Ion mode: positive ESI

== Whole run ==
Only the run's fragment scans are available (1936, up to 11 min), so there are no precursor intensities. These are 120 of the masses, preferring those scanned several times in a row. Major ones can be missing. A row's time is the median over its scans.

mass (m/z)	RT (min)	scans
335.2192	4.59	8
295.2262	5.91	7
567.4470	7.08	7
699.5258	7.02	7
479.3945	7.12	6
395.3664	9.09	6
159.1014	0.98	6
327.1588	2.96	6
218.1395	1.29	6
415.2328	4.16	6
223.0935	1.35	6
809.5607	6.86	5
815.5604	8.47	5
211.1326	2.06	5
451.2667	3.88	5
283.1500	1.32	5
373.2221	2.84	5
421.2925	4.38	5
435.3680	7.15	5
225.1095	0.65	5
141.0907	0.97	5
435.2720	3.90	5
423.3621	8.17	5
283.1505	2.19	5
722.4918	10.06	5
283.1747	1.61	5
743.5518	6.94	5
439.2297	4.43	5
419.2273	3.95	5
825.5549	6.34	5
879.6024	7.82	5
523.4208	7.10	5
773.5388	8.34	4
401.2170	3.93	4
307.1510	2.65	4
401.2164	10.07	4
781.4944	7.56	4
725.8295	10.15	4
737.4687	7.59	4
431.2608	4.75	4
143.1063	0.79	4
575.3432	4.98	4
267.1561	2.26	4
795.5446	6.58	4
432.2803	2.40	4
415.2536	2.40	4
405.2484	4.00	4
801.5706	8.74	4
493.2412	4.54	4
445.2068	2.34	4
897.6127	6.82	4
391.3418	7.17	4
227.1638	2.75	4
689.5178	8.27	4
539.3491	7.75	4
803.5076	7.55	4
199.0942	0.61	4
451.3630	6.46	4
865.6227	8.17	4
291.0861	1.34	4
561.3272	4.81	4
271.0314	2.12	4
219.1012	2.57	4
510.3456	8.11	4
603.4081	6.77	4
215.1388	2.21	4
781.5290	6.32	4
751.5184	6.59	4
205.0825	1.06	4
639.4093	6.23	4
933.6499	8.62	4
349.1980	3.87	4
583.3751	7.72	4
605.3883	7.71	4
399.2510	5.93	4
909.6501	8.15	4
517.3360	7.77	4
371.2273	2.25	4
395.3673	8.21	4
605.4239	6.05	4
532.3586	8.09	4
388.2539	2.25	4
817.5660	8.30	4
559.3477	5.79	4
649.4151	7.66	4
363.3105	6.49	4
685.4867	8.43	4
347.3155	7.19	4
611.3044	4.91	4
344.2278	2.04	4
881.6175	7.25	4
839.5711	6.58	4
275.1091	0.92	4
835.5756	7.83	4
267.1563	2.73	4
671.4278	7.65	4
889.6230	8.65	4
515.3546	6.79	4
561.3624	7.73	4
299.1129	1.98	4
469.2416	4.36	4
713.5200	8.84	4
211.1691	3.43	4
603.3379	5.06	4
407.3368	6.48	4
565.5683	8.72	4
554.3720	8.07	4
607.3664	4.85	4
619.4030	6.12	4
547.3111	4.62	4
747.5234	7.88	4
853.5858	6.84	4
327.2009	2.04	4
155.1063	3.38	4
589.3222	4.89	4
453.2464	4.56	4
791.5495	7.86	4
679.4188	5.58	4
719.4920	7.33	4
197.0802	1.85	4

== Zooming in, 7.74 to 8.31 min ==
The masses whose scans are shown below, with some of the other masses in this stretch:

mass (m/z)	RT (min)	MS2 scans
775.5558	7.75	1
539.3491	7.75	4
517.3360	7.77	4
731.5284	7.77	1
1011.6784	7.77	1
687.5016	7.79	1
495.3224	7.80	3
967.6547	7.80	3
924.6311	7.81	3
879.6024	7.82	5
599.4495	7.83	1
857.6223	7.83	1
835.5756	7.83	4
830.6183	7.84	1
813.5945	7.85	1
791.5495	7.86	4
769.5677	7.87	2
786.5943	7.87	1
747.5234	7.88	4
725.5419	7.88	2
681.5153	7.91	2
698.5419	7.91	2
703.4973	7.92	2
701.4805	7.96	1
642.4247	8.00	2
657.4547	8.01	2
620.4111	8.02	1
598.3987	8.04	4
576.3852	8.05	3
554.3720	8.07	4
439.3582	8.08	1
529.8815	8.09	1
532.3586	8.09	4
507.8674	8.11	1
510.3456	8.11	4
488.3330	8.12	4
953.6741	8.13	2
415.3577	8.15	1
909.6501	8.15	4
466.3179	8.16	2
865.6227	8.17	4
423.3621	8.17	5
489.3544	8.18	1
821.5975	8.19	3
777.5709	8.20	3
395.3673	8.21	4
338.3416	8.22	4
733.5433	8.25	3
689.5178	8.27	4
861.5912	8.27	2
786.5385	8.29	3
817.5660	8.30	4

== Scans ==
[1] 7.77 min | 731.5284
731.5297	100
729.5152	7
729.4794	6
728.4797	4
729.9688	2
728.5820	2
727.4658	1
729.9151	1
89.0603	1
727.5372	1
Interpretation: Low-mass fragments fit 89.0603 C4H9O2+.

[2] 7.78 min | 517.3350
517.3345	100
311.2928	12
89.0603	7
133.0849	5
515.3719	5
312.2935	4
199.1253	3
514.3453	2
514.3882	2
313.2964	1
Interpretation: Best ion formula, uncertain: C27H49O9+. This scan alone may not settle the call.
Annotated peaks: 89.0603 C4H9O2+; 133.0849 C6H13O3+; 311.2928 C20H39O2+; 517.3345 C27H49O9+ precursor

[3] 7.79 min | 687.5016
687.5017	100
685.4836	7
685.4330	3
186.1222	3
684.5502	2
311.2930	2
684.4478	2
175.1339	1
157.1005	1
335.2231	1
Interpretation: Low-mass fragments fit 157.1005 C12H13+.

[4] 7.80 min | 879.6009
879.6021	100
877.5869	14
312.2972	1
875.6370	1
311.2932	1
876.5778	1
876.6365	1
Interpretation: Best ion formula, uncertain: C44H88NaO15+. Another ion of the same compound would help confirm this.

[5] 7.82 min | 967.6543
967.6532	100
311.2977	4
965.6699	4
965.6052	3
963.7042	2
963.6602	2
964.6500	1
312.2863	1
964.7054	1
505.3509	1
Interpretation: Best ion formula, uncertain: C48H96NaO17+. Another ion of the same compound would help confirm this.

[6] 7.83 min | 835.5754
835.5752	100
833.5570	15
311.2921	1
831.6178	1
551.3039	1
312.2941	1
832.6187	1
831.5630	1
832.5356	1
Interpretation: Best ion formula, uncertain: C42H84NaO14+. Another ion of the same compound would help confirm this.

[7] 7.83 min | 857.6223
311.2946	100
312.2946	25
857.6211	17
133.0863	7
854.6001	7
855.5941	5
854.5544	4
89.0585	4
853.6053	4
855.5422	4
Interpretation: Best ion formula, uncertain: C44H89O15+. This scan alone may not settle the call.
Annotated peaks: 133.0863 C6H13O3+; 311.2946 C20H39O2+; 857.6211 C44H89O15+ precursor
Candidates for C44H88O15 [M+H]+, with the chance of each: CCCCCCCCCCCCCCCCCC(=O)OCCOCCOCCOCCOCCOCCOCCOCCOCCOCCOCCOCCOCCO (in silico), p=0.12; something else, p=0.88

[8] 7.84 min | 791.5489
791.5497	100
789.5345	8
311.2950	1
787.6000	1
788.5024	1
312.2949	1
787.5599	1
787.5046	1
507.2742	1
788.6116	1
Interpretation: Ion formula C40H80NaO13+; adduct and structure open. Another ion of the same compound would help confirm this.

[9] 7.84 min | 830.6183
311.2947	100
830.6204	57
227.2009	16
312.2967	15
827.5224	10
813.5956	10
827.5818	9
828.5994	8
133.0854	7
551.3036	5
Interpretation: Likely formula C42H84O14 ([M+NH4]+, ion C42H88NO14+).
Annotated peaks: 133.0854 C6H13O3+; 227.2009 C14H27O2+; 311.2947 C20H39O2+; 830.6204 C42H88NO14+ precursor
Candidates for C42H84O14 [M+NH4]+, with the chance of each: CCCCCCCCCCCCCCCCCC(=O)OCCOCCOCCOCCOCCOCCOCCOCCOCCOCCOCCOCCO, p=0.53; CCCCCCCCC(CCCCCCCC)C(=O)OCCOCCOCCOCCOCCOCCOCCOCCOCCOCCOCCOCCO, p=0.05; something else, p=0.42

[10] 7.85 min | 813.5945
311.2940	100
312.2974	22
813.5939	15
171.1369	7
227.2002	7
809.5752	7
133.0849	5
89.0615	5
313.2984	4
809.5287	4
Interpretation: Appears at about the same time as scan 9, and together they fit one molecule, C42H84O14, as [M+NH4]+ there and [M+H]+ here. [M+H]+ of C42H84O14; a weak lead is CCCCCCCCCCCCCCCCCC(=O)OCCOCCOCCOCCOCCOCCOCCOCCOCCOCCOCCOCCO or something close to it. This scan alone may not settle the call.
Annotated peaks: 133.0849 C6H13O3+; 171.1369 C10H19O2+; 227.2002 C14H27O2+; 311.2940 C20H39O2+; 813.5939 C42H85O14+ precursor

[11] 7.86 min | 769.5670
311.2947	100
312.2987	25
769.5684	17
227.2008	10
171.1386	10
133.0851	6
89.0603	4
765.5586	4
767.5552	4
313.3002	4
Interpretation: Likely formula C40H80O13 ([M+H]+, ion C40H81O13+). This scan alone may not settle the call.
Annotated peaks: 89.0603 C4H9O2+; 133.0851 C6H13O3+; 227.2008 C14H27O2+; 311.2947 C20H39O2+; 769.5684 C40H81O13+ precursor
Candidates for C40H80O13 [M+H]+, with the chance of each: CCCCCCCCCCCCCCCCCC(=O)OCCOCCOCCOCCOCCOCCOCCOCCOCCOCCOCCO, p=0.38; something else, p=0.62

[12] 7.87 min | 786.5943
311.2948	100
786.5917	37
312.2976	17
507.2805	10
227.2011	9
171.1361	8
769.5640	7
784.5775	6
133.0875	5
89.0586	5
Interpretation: Comes out with scan 11, and together they fit one molecule, C40H80O13, as [M+H]+ there and [M+NH4]+ here. That would make the ion C40H84NO13+.
Annotated peaks: 89.0586 C4H9O2+; 227.2011 C14H27O2+; 311.2948 C20H39O2+; 769.5640 C40H81O13+ (loss of NH3); 786.5917 C40H84NO13+ precursor

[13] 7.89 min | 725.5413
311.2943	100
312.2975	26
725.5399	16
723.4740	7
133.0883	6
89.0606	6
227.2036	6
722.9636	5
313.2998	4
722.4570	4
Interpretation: Best ion formula, uncertain: C38H77O12+. Another ion of the same compound would help confirm this.
Annotated peaks: 311.2943 C20H39O2+; 725.5399 C38H77O12+ precursor

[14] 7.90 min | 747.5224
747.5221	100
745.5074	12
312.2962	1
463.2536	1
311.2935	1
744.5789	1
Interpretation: Best ion formula, uncertain: C38H76NaO12+.

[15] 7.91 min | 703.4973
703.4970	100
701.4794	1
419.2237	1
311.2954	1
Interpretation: Best ion formula, uncertain: C36H72NaO11+.

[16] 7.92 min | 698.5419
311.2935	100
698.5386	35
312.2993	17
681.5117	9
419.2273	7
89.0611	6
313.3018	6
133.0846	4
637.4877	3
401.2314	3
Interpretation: Best ion formula, uncertain: C36H76NO11+. Another ion of the same compound would help confirm this.
Annotated peaks: 311.2935 C20H39O2+; 681.5117 C36H73O11+ (loss of NH3); 698.5386 C36H76NO11+ precursor

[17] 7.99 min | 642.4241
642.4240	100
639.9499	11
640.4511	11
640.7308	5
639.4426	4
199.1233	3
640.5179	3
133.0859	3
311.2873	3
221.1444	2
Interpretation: Low-mass fragments fit 133.0859 C6H13O3+. Often a marker: 133.0859 (polyethylene glycol unit); isomers are possible.

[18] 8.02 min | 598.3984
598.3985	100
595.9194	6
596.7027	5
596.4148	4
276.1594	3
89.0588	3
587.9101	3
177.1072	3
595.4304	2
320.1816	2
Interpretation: Low-mass fragments fit 89.0588 C4H9O2+. Often a marker: 89.0588 (polyethylene glycol unit); isomers are possible.

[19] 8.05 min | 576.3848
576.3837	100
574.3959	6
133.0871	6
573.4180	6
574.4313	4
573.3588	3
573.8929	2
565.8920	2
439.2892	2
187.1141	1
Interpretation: Not annotated.

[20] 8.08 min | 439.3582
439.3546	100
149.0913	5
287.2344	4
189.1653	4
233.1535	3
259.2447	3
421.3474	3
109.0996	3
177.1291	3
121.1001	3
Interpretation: Ion formula C30H47O2+; adduct and structure open. This scan alone may not settle the call.

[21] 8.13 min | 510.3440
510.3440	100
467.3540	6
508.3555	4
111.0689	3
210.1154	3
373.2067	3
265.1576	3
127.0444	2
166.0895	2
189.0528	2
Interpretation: Best ion formula, uncertain: C28H48NO7+. This scan alone may not settle the call.

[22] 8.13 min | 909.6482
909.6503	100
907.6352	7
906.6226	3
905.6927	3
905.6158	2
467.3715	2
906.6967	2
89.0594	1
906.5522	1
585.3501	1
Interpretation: Best ion formula, uncertain: C46H94NaO15+. Another ion of the same compound would help confirm this.

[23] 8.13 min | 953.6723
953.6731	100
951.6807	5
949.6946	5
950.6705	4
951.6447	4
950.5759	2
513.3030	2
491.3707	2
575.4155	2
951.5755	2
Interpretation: Best ion formula, uncertain: C48H98NaO16+. Another ion of the same compound would help confirm this.

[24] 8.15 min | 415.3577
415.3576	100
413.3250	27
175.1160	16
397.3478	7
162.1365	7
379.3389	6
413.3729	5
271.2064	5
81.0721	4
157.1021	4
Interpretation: Best ion formula, uncertain: C28H47O2+. This scan alone may not settle the call.

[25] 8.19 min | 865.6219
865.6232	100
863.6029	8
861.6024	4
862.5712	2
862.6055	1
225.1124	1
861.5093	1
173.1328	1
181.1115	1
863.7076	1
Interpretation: Best ion formula, uncertain: C44H90NaO14+. Another ion of the same compound would help confirm this.

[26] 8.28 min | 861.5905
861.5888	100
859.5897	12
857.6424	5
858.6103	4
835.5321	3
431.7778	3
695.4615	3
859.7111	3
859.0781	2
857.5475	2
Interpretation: Unknown.

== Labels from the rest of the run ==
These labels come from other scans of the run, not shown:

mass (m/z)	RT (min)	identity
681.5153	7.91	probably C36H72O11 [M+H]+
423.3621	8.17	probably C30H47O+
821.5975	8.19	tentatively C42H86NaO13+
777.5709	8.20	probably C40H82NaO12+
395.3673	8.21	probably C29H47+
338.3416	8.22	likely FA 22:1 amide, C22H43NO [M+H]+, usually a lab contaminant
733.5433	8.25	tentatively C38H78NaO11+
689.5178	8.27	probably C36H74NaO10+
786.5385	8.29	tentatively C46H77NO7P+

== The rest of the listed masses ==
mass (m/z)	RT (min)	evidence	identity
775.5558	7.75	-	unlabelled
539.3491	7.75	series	probably a PEG-type polymer or detergent, one of a series with steps of C2H4O
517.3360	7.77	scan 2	tentatively C27H49O9+, in a PEG-type series, so probably a contaminant
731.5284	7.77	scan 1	unlabelled
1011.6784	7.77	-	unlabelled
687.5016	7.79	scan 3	unlabelled
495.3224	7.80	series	probably a PEG-type polymer or detergent, one of a series with steps of C2H4O
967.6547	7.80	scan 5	tentatively C48H96NaO17+
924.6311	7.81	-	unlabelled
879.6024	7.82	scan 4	tentatively C44H88NaO15+
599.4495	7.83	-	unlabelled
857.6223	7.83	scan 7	tentatively C44H89O15+
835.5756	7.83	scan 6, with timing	probably [M+Na]+ of the molecule that gives 813.5945 (C42H84O14), usually a lab contaminant
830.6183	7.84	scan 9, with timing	probably [M+NH4]+ of the molecule that gives 813.5945 (C42H84O14), usually a lab contaminant
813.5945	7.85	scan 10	tentatively CCCCCCCCCCCCCCCCCC(=O)OCCOCCOCCOCCOCCOCCOCCOCCOCCOCCOCCOCCO or an isomer, C42H84O14 [M+H]+, usually a lab contaminant
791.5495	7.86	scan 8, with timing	probably [M+Na]+ of the molecule that gives 769.5677 (C40H80O13)
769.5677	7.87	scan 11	probably C40H80O13 [M+H]+
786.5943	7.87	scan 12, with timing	probably [M+NH4]+ of the molecule that gives 769.5677 (C40H80O13)
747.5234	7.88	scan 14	tentatively C38H76NaO12+
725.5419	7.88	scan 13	tentatively C38H77O12+
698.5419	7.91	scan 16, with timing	probably [M+NH4]+ of the molecule that gives 681.5153 (C36H72O11)
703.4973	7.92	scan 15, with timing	probably [M+Na]+ of the molecule that gives 681.5153 (C36H72O11)
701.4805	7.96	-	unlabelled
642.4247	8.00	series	probably a PEG-type polymer or detergent, one of a series with steps of C2H4O
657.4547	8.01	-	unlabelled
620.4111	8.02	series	probably a PEG-type polymer or detergent, one of a series with steps of C2H4O
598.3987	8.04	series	probably a PEG-type polymer or detergent, one of a series with steps of C2H4O
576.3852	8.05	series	probably a PEG-type polymer or detergent, one of a series with steps of C2H4O
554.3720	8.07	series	probably a PEG-type polymer or detergent, one of a series with steps of C2H4O
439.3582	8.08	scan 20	probably C30H47O2+
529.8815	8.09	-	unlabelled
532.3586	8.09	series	probably a PEG-type polymer or detergent, one of a series with steps of C2H4O
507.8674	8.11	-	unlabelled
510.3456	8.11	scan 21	tentatively C28H48NO7+, in a PEG-type series, so probably a contaminant
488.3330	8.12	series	probably a PEG-type polymer or detergent, one of a series with steps of C2H4O
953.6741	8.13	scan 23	tentatively C48H98NaO16+
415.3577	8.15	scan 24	tentatively C28H47O2+
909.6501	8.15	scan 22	tentatively C46H94NaO15+
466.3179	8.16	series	probably a PEG-type polymer or detergent, one of a series with steps of C2H4O
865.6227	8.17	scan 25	tentatively C44H90NaO14+
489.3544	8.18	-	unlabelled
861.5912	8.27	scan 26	unlabelled
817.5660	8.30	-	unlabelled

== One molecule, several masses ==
- At 7.85 min, 3 masses probably come from one molecule, tentatively CCCCCCCCCCCCCCCCCC(=O)OCCOCCOCCOCCOCCOCCOCCOCCOCCOCCOCCOCCO or an isomer (C42H84O14), usually a lab contaminant: 813.5945 [M+H]+, 835.5756 [M+Na]+ and 830.6183 [M+NH4]+.
- At 7.87 min, 3 masses probably come from one molecule, C40H80O13: 769.5677 [M+H]+, 791.5495 [M+Na]+ and 786.5943 [M+NH4]+.
- At 7.91 min, 3 masses probably come from one molecule, C36H72O11: 681.5153 [M+H]+, 703.4973 [M+Na]+ and 698.5419 [M+NH4]+.